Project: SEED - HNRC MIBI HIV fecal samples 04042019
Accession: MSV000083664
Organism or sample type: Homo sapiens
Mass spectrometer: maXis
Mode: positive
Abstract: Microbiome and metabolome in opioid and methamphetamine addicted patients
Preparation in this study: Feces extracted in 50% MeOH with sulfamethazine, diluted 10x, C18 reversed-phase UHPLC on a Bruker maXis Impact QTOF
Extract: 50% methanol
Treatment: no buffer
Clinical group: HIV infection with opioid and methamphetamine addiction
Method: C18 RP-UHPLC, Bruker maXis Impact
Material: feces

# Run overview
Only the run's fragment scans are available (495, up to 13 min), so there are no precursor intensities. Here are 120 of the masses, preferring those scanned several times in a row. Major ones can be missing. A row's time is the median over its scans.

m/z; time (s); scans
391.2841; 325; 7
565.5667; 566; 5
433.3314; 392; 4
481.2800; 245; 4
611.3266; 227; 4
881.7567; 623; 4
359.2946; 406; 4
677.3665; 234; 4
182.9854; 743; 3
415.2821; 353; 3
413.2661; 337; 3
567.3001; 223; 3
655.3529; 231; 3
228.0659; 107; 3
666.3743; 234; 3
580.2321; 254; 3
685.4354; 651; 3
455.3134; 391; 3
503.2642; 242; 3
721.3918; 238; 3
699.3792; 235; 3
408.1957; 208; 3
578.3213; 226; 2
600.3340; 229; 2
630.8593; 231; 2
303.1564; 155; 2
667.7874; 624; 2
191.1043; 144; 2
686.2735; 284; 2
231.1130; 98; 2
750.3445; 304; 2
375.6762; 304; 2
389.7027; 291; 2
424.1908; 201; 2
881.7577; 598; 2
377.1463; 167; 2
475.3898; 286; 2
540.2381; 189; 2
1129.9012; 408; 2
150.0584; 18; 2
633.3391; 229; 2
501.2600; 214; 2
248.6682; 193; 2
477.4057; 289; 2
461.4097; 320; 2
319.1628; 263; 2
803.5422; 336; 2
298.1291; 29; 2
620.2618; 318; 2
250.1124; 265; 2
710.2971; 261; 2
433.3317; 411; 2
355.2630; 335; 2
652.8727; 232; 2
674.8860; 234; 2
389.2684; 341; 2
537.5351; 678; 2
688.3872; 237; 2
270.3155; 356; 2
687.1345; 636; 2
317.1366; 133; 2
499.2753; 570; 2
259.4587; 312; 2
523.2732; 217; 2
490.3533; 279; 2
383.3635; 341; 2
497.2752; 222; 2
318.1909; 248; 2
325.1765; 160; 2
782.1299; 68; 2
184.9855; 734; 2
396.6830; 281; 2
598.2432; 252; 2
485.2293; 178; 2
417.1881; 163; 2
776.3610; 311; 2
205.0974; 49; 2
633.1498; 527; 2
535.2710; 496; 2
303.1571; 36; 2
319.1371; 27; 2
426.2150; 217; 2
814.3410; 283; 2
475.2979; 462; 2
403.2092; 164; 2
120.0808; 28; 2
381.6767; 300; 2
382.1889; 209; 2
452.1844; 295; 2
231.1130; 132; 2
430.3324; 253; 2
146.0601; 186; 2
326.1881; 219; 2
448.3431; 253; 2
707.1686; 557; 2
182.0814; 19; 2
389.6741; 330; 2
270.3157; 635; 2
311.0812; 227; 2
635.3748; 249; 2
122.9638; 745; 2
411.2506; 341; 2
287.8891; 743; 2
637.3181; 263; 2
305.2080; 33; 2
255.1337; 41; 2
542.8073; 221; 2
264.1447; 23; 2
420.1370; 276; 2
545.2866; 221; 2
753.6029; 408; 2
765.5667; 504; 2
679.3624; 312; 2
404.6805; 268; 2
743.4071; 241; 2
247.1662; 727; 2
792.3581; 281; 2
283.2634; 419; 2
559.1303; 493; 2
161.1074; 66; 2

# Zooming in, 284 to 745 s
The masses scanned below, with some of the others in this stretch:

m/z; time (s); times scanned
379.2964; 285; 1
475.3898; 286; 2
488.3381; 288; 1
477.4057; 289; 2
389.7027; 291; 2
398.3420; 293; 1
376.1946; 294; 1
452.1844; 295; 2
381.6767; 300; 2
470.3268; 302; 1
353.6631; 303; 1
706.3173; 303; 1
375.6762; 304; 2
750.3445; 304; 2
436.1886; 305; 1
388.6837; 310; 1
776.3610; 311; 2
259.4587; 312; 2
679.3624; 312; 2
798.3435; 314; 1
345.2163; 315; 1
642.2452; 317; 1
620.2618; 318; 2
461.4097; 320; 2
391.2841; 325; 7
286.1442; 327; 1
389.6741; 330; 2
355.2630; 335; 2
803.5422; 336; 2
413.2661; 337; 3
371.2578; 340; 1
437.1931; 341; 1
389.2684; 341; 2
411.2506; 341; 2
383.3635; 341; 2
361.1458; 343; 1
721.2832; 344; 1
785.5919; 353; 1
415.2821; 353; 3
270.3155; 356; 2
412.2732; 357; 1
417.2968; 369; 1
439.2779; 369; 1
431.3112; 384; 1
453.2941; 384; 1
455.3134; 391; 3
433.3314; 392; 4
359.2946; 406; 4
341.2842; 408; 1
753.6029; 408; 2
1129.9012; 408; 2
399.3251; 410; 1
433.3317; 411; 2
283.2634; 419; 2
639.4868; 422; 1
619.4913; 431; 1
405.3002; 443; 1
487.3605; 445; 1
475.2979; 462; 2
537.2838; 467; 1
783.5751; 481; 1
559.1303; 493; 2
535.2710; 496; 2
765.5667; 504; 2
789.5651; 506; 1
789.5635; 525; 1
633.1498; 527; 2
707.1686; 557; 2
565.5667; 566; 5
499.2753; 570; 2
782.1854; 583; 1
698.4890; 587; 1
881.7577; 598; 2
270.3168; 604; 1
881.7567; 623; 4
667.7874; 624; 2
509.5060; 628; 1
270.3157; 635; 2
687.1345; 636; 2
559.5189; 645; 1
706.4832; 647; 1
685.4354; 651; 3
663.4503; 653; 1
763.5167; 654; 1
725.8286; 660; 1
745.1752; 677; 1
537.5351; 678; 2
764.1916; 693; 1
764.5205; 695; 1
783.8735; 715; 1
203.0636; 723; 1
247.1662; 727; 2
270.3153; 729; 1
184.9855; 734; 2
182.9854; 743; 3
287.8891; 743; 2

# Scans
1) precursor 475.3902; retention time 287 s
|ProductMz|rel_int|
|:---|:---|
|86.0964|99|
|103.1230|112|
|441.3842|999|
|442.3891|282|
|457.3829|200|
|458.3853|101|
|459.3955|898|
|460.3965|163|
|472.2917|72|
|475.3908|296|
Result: Tentative composition C29H51N2O3+.

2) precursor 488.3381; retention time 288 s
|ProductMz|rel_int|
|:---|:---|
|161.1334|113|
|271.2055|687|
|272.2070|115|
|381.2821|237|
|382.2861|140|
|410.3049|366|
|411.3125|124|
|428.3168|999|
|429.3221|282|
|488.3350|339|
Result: C29H46NO5+; most likely C29H45NO5 as [M+H]+. No structure assigned. Likely class: Steroids and steroid derivatives.
Fragment ions: 161.1334 C12H17+; 271.2055 C19H27O+; 382.2861 C26H38O2+•; 410.3049 C27H40NO2+ (C2H6O3 lost); 428.3168 C27H42NO3+ (C2H4O2 lost); 488.3350 C29H46NO5+ precursor

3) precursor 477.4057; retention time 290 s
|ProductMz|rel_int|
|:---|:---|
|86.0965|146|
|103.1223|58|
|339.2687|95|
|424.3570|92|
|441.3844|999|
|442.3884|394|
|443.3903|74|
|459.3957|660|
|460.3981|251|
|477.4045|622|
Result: C29H53N2O3+; most likely C29H52N2O3 as [M+H]+. No structure assigned. Likely class: Steroids and steroid derivatives.
Chance of each structure for C29H52N2O3 [M+H]+: CC(CCC(=O)NCCCCCN)C1CCC2C3CCC4CC(O)CCC4(C)C3CC(O)C12C (in silico) 11%; something else 89%
Fragment ions: 86.0965 C5H12N+; 103.1223 C5H15N2+; 424.3570 C29H46NO+ (2 H2O + NH3 lost); 441.3844 C29H49N2O+ (2 H2O lost); 459.3957 C29H51N2O2+ (H2O lost); 477.4045 C29H53N2O3+ precursor

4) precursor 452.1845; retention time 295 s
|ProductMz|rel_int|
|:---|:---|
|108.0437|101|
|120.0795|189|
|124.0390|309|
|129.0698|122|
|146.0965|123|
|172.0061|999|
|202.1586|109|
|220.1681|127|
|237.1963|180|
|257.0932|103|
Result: Tentative composition C21H30N3O6S+.
Fragment ions: 108.0437 C6H6NO+; 124.0390 C6H6NO2+; 129.0698 C10H9+; 146.0965 C10H12N+; 172.0061 C6H6NO3S+; 202.1586 C14H20N+; 237.1963 C14H25N2O+

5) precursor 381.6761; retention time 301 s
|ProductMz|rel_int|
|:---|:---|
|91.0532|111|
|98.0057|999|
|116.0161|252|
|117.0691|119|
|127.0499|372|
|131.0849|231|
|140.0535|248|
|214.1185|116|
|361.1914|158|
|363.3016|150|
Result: Low-mass fragments fit 131.0849 C10H11+, 127.0499 C5H7N2O2+, 117.0691 C9H9+.

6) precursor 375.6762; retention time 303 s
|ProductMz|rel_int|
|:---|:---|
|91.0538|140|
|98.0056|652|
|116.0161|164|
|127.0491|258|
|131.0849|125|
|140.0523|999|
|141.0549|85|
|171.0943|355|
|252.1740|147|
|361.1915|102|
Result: Low-mass fragments fit 131.0849 C10H11+, 91.0538 C7H7+.

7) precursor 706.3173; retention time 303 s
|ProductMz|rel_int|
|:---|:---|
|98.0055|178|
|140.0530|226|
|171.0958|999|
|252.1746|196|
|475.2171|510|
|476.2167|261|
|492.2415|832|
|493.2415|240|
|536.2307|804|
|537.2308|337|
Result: C36H48N7O4S2+; most likely C36H47N7O4S2 as [M+H]+. No structure assigned. Likely class: Carboxylic acids and derivatives.
Chance of each structure for C36H47N7O4S2 [M+H]+: CC(C)c1nc(CN(C)C(=O)NC(CCN)C(=O)NC(CCC(Cc2ccccc2)NC(=O)OCc2cncs2)Cc2ccccc2)cs1 50%; something else 50%
Fragment ions: 98.0055 C4H4NS+; 140.0530 C7H10NS+; 171.0958 C8H15N2S+

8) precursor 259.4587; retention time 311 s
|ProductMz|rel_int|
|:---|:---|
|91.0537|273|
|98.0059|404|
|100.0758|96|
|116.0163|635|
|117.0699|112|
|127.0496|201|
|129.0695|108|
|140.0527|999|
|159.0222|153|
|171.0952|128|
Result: Unknown.

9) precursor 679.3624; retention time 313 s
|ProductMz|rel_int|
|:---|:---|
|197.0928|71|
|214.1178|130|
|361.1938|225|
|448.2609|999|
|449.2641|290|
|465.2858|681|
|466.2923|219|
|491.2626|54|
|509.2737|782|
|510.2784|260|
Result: Tentatively CC(C)c1nc(CN(C)C(=O)NC(CCN2CCOCC2)C(=O)NC(CCC(Cc2ccccc2)NC(=O)O)Cc2ccccc2)cs1 or a related isomer (C36H50N6O5S, [M+H]+). Likely class: Carboxylic acids and derivatives.
Chance of each structure for C36H50N6O5S [M+H]+: CC(C)c1nc(CN(C)C(=O)NC(CCN2CCOCC2)C(=O)NC(CCC(Cc2ccccc2)NC(=O)O)Cc2ccccc2)cs1 39%; something else 61%
Fragment ions: 197.0928 C9H13N2O3+; 214.1178 C9H16N3O3+; 491.2626 C31H39O3S+ (C5H12N6O2 lost)

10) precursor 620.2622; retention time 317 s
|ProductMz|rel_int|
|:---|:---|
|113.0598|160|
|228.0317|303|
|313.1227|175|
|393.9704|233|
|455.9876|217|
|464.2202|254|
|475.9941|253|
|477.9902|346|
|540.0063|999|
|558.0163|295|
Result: Low-mass fragments fit 113.0598 C6H9O2+.

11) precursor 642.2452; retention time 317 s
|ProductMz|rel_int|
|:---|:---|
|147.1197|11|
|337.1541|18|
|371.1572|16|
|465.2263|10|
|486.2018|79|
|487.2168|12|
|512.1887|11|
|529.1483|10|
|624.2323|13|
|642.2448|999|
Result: Tentative composition C30H41N3NaO9S+.
Chance of each structure for C30H41N3O9S [M+Na]+: CC(C)(CCN)CN(CC(O)C(Cc1ccccc1)NC(=O)OC1COC2OCCC12)S(=O)(=O)c1ccc2c(c1)OCO2 30%; something else 70%
Fragment ions: 147.1197 C8H19S+; 371.1572 C18H24N2NaO5+; 487.2168 C27H35O6S+ (C3H6N3NaO3 lost); 529.1483 C25H30NaO9S+ (C5H11N3 lost); 624.2323 C30H39N3NaO8S+ (H2O lost); 642.2448 C30H41N3NaO9S+ precursor

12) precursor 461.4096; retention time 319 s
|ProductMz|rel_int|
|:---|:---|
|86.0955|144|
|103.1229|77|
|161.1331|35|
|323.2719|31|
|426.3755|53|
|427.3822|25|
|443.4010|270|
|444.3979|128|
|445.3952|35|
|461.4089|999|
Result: C29H53N2O2+; most likely C29H52N2O2 as [M+H]+. No structure assigned. Likely class: Steroids and steroid derivatives.
Chance of each structure for C29H52N2O2 [M+H]+: CC(CCC(=O)NCCCN(C)C)C1CCC2C3CCC4CC(O)CCC4(C)C3CCC12C 6%; CC(CCC(=O)NCCCCCN)C1CCC2C3CCC4CC(O)CCC4(C)C3CCC12C (in silico) 4%; something else 90%
Fragment ions: 86.0955 C5H12N+; 103.1229 C5H15N2+; 161.1331 C12H17+; 443.4010 C29H51N2O+ (H2O lost); 461.4089 C29H53N2O2+ precursor

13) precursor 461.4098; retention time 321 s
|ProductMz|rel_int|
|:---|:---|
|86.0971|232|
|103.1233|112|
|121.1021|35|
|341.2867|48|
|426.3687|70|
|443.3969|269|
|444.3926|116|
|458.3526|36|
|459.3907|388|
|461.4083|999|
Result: C29H53N2O2+; most likely C29H52N2O2 as [M+H]+. No structure assigned.

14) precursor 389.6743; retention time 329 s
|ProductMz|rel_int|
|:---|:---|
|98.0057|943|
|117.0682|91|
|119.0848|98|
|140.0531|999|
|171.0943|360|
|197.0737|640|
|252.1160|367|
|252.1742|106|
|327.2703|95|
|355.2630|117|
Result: Low-mass fragments fit 119.0848 C9H11+.

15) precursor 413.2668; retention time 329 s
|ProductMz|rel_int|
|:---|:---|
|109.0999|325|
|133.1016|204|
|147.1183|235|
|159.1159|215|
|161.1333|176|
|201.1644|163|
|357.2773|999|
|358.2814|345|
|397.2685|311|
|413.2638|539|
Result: C24H38NaO4+; most likely C24H38O4 as [M+Na]+. No structure assigned.

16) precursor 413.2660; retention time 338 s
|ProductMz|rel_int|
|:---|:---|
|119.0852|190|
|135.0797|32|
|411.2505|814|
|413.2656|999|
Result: Composition C24H38NaO4+; not identified further.

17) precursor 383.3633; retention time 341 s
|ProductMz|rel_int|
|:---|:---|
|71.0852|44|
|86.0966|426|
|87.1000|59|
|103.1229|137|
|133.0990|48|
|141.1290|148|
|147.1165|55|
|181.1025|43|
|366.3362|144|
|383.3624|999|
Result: C23H47N2O2+; most likely C23H46N2O2 as [M+H]+. No structure assigned.
Fragment ions: 71.0852 C5H11+; 86.0966 C5H12N+; 103.1229 C5H15N2+; 147.1165 C11H15+; 366.3362 C23H44NO2+ (NH3 lost); 383.3624 C23H47N2O2+ precursor

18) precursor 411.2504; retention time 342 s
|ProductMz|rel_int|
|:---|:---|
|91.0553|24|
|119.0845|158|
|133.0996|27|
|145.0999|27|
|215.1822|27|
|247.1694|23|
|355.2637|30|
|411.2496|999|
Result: Tentative composition C24H36NaO4+.

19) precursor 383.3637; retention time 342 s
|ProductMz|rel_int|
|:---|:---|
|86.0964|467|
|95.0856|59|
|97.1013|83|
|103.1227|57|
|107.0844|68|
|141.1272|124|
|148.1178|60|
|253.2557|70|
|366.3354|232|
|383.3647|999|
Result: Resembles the [M+H]+ spectrum of a known compound (CCCCCCCCCCCCCCC(=O)NCCCCCN, m/z 327.3370); the precursor differs by +C3H4O. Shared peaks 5, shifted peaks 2. So [M+H]+ of C23H46N2O2. Treat the relationship as a lead only.
Fragment ions: 86.0964 C5H12N+; 95.0856 C7H11+; 97.1013 C7H13+; 103.1227 C5H15N2+; 141.1272 C9H17O+; 366.3354 C23H44NO2+ (NH3 lost); 383.3647 C23H47N2O2+ precursor

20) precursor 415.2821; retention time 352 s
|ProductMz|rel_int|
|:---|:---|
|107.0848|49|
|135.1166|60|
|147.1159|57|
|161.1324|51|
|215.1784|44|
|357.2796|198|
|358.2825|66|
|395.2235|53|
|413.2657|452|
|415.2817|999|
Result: Composition C24H40NaO4+; not identified further.

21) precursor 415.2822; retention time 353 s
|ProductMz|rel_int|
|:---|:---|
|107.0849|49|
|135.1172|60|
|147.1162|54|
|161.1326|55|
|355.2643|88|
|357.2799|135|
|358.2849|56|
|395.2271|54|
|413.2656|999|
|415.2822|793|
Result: Composition C24H40NaO4+; not identified further.

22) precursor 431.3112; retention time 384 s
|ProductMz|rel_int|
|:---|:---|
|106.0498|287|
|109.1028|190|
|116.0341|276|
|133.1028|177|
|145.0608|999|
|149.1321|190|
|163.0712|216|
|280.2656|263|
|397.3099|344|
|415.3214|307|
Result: C22H43N2O6+; most likely C22H42N2O6 as [M+H]+. No structure assigned. Likely class: Carboxylic acids and derivatives.
Chance of each structure for C22H42N2O6 [M+H]+: N-3-hydroxy-13-methyl-hexadecanoyl glycyl-serine, CC(C)CCCCCCCCCCCC(O)CC(=O)NCC(=O)NC(CO)C(=O)O 27%; CCCC(C)CCCCCCCCCC(O)CC(=O)NCC(=O)NC(CO)C(=O)O 6%; CCCCCCCCCCCCCCC(O)CC(=O)NCC(=O)NC(CO)C(=O)O (in silico) 5%; something else 62%
Fragment ions: 106.0498 C3H8NO3+; 116.0341 C4H6NO3+; 145.0608 C5H9N2O3+; 149.1321 C11H17+; 163.0712 C5H11N2O4+

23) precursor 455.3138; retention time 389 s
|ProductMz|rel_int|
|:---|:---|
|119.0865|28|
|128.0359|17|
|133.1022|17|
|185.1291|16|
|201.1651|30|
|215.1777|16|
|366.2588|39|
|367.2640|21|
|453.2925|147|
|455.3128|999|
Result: Composition C27H44NaO4+; not identified further. Another ion of the same compound would help confirm this.

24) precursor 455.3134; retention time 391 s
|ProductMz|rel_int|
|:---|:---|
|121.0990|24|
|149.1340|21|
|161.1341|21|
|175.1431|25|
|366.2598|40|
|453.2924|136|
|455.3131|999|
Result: Composition C27H44NaO4+; not identified further. Another ion of the same compound would help confirm this.

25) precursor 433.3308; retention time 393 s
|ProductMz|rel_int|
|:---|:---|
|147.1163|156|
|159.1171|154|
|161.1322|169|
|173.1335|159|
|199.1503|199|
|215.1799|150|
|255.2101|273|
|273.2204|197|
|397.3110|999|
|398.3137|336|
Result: Likely trihydroxycholestanoic acid, CC(CCCC(C)C1CCC2C3C(O)CC4CC(O)CCC4(C)C3CC(O)C12C)C(=O)O or a close isomer (C27H46O5, [M+H-H2O]+).
Chance of each structure: trihydroxycholestanoic acid, CC(CCCC(C)C1CCC2C3C(O)CC4CC(O)CCC4(C)C3CC(O)C12C)C(=O)O as [M+H-H2O]+ 13%; 3beta,7alpha-Dihydroxy-5-cholestenoate, CC(CCCC(C)C1CCC2C3C(O)C=C4CC(O)CCC4(C)C3CCC12C)C(=O)O as [M+H]+ 4%; 3beta,4beta-dihydroxycholest-5-en-26-oate, CC(CCCC(C)C1CCC2C3CC=C4C(O)C(O)CCC4(C)C3CCC12C)C(=O)O as [M+H]+ 4%; something else 79%
Fragment ions: 147.1163 C11H15+; 159.1171 C12H15+; 161.1322 C12H17+; 215.1799 C16H23+; 255.2101 C19H27+ (C8H18O4 lost); 273.2204 C19H29O+ (C8H16O3 lost); 397.3110 C27H41O2+ (2 H2O lost)

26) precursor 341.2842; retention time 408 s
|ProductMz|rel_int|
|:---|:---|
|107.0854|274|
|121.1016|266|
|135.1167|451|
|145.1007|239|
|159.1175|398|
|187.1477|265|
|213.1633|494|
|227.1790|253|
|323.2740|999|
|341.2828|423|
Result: Composition C24H37O+; not identified further. Likely class: Steroids and steroid derivatives.
Fragment ions: 107.0854 C8H11+; 121.1016 C9H13+; 135.1167 C10H15+; 145.1007 C11H13+ (C13H24O lost); 159.1175 C12H15+ (C12H22O lost); 187.1477 C14H19+ (C10H18O lost); 213.1633 C16H21+ (C8H16O lost); 227.1790 C17H23+ (C7H14O lost); 323.2740 C24H35+ (H2O lost); 341.2828 C24H37O+ precursor

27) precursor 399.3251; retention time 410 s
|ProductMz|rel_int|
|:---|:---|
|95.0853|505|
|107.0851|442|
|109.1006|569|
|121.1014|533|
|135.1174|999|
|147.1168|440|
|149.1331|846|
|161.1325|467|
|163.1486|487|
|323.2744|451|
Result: Composition C27H43O2+; not identified further. Likely class: Steroids and steroid derivatives.
Fragment ions: 95.0853 C7H11+; 107.0851 C8H11+; 109.1006 C8H13+; 121.1014 C9H13+; 135.1174 C10H15+; 147.1168 C11H15+; 149.1331 C11H17+; 161.1325 C12H17+; 163.1486 C12H19+; 323.2744 C24H35+ (C3H8O2 lost)

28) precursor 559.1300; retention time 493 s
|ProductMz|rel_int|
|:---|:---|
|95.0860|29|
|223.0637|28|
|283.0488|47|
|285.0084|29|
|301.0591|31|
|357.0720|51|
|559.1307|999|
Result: Likely siloxane background ion. This scan alone may not settle the call.

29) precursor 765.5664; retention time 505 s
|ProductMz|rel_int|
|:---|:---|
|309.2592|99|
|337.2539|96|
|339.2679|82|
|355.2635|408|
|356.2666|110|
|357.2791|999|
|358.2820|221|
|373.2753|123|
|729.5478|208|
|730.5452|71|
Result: Tentative composition C48H77O7+.
Chance of each structure for C48H76O7 [M+H]+: CC(CCC(=O)OC1CCC2(C)C(CCC3C2CC(O)C2(C)C(C(C)CCC(=O)O)CCC32)C1)C1CCC2C3CCC4CC(O)CCC4(C)C3CC(=O)C12C 28%; something else 72%
Fragment ions: 309.2592 C23H33+; 337.2539 C24H33O+; 339.2679 C24H35O+; 355.2635 C24H35O2+; 357.2791 C24H37O2+; 373.2753 C24H37O3+; 729.5478 C48H73O5+ (2 H2O lost)

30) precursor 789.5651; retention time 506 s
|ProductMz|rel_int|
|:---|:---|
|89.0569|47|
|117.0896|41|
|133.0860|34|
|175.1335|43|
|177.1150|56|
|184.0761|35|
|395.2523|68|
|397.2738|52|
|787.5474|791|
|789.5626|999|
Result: Tentative composition C48H78NaO7+.

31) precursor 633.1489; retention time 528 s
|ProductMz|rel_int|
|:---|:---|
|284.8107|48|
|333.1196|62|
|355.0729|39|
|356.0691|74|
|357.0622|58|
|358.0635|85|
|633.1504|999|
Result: Likely siloxane background ion. This scan alone may not settle the call.

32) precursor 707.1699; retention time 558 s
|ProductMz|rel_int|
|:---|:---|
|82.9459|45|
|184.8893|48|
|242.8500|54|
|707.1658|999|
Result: Likely siloxane background ion. This scan alone may not settle the call.

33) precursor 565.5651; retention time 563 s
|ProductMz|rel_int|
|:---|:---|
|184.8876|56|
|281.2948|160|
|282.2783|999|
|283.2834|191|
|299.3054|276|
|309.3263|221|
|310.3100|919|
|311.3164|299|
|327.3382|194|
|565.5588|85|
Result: Likely N-[2-(hexadecanoylamino)ethyl]octadecanamide, CCCCCCCCCCCCCCCCCC(=O)NCCNC(=O)CCCCCCCCCCCCCCC or a close isomer (C36H72N2O2, [M+H]+). Likely class: Fatty Acyls.
Fragment ions: 281.2948 C18H37N2+; 282.2783 C18H36NO+; 299.3054 C18H39N2O+; 309.3263 C20H41N2+; 310.3100 C20H40NO+; 327.3382 C20H43N2O+

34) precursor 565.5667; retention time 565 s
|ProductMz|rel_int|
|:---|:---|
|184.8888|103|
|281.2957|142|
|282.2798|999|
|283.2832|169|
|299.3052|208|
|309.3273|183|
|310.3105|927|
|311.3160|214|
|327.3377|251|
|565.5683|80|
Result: Likely N-[2-(hexadecanoylamino)ethyl]octadecanamide, CCCCCCCCCCCCCCCCCC(=O)NCCNC(=O)CCCCCCCCCCCCCCC or a close isomer (C36H72N2O2, [M+H]+). Likely class: Fatty Acyls.
Fragment ions: 281.2957 C18H37N2+; 282.2798 C18H36NO+; 299.3052 C18H39N2O+; 309.3273 C20H41N2+; 310.3105 C20H40NO+; 327.3377 C20H43N2O+; 565.5683 C36H73N2O2+ precursor

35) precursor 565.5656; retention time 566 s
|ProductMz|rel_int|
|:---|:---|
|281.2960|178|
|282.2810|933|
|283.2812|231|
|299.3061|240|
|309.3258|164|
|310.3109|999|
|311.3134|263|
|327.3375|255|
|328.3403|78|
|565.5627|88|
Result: Likely N-[2-(hexadecanoylamino)ethyl]octadecanamide, CCCCCCCCCCCCCCCCCC(=O)NCCNC(=O)CCCCCCCCCCCCCCC or a close isomer (C36H72N2O2, [M+H]+). Likely class: Fatty Acyls.
Fragment ions: 281.2960 C18H37N2+; 299.3061 C18H39N2O+; 309.3258 C20H41N2+; 310.3109 C20H40NO+; 327.3375 C20H43N2O+; 565.5627 C36H73N2O2+ precursor

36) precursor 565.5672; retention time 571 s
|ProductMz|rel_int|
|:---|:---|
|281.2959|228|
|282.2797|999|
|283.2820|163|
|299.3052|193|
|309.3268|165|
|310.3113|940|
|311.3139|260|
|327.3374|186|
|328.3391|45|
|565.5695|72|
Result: Likely N-[2-(hexadecanoylamino)ethyl]octadecanamide, CCCCCCCCCCCCCCCCCC(=O)NCCNC(=O)CCCCCCCCCCCCCCC or a close isomer (C36H72N2O2, [M+H]+). Likely class: Fatty Acyls.
Fragment ions: 281.2959 C18H37N2+; 282.2797 C18H36NO+; 299.3052 C18H39N2O+; 309.3268 C20H41N2+; 310.3113 C20H40NO+; 327.3374 C20H43N2O+; 565.5695 C36H73N2O2+ precursor

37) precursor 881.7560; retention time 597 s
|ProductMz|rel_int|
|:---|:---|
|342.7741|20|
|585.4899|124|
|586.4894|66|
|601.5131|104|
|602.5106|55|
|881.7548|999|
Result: Tentative composition C57H101O6+.

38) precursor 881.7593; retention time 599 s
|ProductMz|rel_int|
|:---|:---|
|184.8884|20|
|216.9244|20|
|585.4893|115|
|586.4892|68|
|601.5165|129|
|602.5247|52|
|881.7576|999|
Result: Tentative composition C55H102NaO6+.
Fragment ions: 585.4893 C38H65O4+; 881.7576 C55H102NaO6+ precursor

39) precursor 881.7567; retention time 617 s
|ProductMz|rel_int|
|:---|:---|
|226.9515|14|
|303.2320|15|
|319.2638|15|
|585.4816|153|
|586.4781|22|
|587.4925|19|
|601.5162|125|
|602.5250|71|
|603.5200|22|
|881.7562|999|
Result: Tentative composition C55H102NaO6+.

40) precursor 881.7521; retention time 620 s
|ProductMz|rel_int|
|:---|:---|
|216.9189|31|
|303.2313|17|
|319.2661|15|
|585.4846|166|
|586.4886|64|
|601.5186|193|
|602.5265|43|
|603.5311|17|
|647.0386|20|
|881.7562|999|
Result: Tentative composition C55H102NaO6+. Likely class: Glycerolipids.
Fragment ions: 303.2313 C20H31O2+; 881.7562 C55H102NaO6+ precursor

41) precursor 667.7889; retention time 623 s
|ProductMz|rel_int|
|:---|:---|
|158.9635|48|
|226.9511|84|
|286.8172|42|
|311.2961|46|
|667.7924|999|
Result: Likely inorganic or metal-containing ion.

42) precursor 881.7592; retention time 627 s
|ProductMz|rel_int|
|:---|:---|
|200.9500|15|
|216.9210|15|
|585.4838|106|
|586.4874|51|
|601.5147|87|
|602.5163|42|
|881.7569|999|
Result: Tentative composition C55H102NaO6+. Likely class: Glycerolipids.
Fragment ions: 585.4838 C36H66NaO4+; 601.5147 C37H70NaO4+; 881.7569 C55H102NaO6+ precursor

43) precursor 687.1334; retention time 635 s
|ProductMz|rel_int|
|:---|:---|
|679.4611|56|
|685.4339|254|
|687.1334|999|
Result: Likely inorganic or metal-containing ion. This scan alone may not settle the call.

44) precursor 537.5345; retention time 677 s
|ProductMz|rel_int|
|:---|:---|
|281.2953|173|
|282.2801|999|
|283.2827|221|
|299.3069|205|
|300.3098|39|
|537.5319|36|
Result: Tentatively N-[2-(hexadecanoylamino)ethyl]hexadecanamide, CCCCCCCCCCCCCCCC(=O)NCCNC(=O)CCCCCCCCCCCCCCC or a related isomer (C34H68N2O2, [M+H]+). Likely class: Fatty Acyls.
Fragment ions: 281.2953 C18H37N2+; 282.2801 C18H36NO+; 299.3069 C18H39N2O+; 537.5319 C34H69N2O2+ precursor

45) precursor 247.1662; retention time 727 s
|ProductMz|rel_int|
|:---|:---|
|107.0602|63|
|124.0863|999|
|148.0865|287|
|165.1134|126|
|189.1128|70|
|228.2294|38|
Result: Tentative composition C12H19N6+.
Fragment ions: 107.0602 C6H7N2+ (C6H12N4 lost); 124.0863 C6H10N3+ (C6H9N3 lost); 148.0865 C8H10N3+ (C4H9N3 lost); 165.1134 C8H13N4+ (C4H6N2 lost); 189.1128 C10H13N4+ (C2H6N2 lost)

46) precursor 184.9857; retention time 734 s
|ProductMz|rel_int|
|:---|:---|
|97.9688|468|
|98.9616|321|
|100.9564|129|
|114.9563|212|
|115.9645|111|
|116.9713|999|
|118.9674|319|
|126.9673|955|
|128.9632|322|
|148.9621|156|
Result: Likely inorganic or metal-containing ion.

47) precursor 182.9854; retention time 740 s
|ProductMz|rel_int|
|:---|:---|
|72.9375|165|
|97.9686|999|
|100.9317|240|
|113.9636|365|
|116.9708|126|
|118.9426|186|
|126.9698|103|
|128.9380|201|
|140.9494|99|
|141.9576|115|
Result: Likely inorganic or metal-containing ion.

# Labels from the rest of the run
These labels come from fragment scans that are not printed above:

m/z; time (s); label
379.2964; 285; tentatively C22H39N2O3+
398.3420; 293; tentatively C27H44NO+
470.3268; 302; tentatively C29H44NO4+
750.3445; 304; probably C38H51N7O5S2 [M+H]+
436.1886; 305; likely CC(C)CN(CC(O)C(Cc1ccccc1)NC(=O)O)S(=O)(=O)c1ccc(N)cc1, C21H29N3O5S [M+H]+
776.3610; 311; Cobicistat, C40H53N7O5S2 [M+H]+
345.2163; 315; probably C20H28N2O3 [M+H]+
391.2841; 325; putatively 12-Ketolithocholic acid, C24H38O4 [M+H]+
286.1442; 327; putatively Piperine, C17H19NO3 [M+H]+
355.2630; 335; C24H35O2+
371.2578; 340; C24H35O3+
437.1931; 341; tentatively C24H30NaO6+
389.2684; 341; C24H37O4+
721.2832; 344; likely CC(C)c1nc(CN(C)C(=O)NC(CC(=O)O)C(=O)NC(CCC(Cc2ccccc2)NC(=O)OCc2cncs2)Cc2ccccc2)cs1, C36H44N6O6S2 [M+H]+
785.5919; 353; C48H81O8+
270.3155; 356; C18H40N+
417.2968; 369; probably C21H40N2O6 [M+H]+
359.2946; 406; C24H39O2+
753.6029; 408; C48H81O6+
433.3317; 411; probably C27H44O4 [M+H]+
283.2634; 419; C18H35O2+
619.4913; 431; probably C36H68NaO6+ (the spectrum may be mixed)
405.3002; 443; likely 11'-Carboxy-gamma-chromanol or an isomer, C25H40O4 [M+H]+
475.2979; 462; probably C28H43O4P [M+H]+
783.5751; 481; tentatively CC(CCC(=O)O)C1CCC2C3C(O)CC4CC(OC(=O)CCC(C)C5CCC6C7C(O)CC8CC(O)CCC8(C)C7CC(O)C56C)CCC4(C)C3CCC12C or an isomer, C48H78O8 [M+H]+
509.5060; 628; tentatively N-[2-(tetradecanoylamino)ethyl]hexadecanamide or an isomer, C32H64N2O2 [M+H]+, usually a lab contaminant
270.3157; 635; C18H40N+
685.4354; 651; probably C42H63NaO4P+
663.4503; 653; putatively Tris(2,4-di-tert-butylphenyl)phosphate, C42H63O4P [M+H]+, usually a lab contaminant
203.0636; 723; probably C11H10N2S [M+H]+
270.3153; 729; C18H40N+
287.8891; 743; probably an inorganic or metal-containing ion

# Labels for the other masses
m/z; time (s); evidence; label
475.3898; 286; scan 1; tentatively C29H51N2O3+
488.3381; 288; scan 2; probably C29H45NO5 [M+H]+
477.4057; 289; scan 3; probably C29H52N2O3 [M+H]+
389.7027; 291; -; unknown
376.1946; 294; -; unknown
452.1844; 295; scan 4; tentatively C21H30N3O6S+
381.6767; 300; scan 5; unknown
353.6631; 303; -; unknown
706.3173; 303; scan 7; probably C36H47N7O4S2 [M+H]+
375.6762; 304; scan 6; unknown
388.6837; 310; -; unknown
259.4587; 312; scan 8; unknown
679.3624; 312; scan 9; tentatively CC(C)c1nc(CN(C)C(=O)NC(CCN2CCOCC2)C(=O)NC(CCC(Cc2ccccc2)NC(=O)O)Cc2ccccc2)cs1 or an isomer, C36H50N6O5S [M+H]+
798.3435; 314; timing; probably [M+Na]+ of the molecule that gives 776.3610 (Cobicistat)
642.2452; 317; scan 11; tentatively C30H41N3NaO9S+
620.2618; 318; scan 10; unknown
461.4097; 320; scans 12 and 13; probably C29H52N2O2 [M+H]+
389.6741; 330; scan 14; unknown
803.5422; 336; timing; probably [2M+Na]+ of the molecule that gives 413.2661 (C24H38O4)
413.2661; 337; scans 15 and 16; probably C24H38O4 [M+Na]+
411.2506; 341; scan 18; tentatively C24H36NaO4+
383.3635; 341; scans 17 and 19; probably C23H46N2O2 [M+H]+
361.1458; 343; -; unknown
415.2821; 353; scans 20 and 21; probably C24H40NaO4+
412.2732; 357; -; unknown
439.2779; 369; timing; probably [M+Na]+ of the molecule that gives 417.2968 (C21H40N2O6)
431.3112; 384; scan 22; probably C22H42N2O6 [M+H]+
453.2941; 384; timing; probably [M+Na]+ of the molecule that gives 431.3112 (C22H42N2O6)
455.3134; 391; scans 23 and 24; probably C27H44NaO4+
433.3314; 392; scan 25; likely trihydroxycholestanoic acid or an isomer, C27H46O5 [M+H-H2O]+
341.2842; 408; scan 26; C24H37O+
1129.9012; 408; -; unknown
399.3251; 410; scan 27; C27H43O2+
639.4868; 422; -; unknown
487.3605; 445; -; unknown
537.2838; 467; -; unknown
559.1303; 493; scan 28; probably a siloxane background ion
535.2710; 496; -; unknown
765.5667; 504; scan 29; tentatively C48H77O7+
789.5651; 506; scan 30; tentatively C48H78NaO7+
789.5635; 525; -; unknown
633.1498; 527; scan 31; probably a siloxane background ion
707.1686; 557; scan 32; probably a siloxane background ion
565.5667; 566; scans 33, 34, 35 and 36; likely N-[2-(hexadecanoylamino)ethyl]octadecanamide or an isomer, C36H72N2O2 [M+H]+, usually a lab contaminant
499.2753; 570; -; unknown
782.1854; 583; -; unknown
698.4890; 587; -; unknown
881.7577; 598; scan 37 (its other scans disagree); tentatively C57H101O6+
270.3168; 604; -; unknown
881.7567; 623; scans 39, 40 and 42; tentatively C55H102NaO6+
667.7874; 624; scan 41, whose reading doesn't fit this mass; unknown
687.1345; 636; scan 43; probably an inorganic or metal-containing ion
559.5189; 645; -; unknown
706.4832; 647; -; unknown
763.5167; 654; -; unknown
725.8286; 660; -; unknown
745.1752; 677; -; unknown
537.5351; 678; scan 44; tentatively N-[2-(hexadecanoylamino)ethyl]hexadecanamide or an isomer, C34H68N2O2 [M+H]+, usually a lab contaminant
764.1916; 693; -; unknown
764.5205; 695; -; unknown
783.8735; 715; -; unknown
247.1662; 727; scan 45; tentatively C12H19N6+
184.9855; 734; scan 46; probably an inorganic or metal-containing ion
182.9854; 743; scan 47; probably an inorganic or metal-containing ion

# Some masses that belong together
- At 311 s, 2 masses probably come from one molecule, Cobicistat (C40H53N7O5S2): 776.3610 [M+H]+ and 798.3435 [M+Na]+.
- At 337 s, 2 masses probably come from one molecule, C24H38O4: 413.2661 [M+Na]+ and 803.5422 [2M+Na]+.
- At 369 s, 2 masses probably come from one molecule, C21H40N2O6: 417.2968 [M+H]+ and 439.2779 [M+Na]+.
- At 384 s, 2 masses probably come from one molecule, C22H42N2O6: 431.3112 [M+H]+ and 453.2941 [M+Na]+.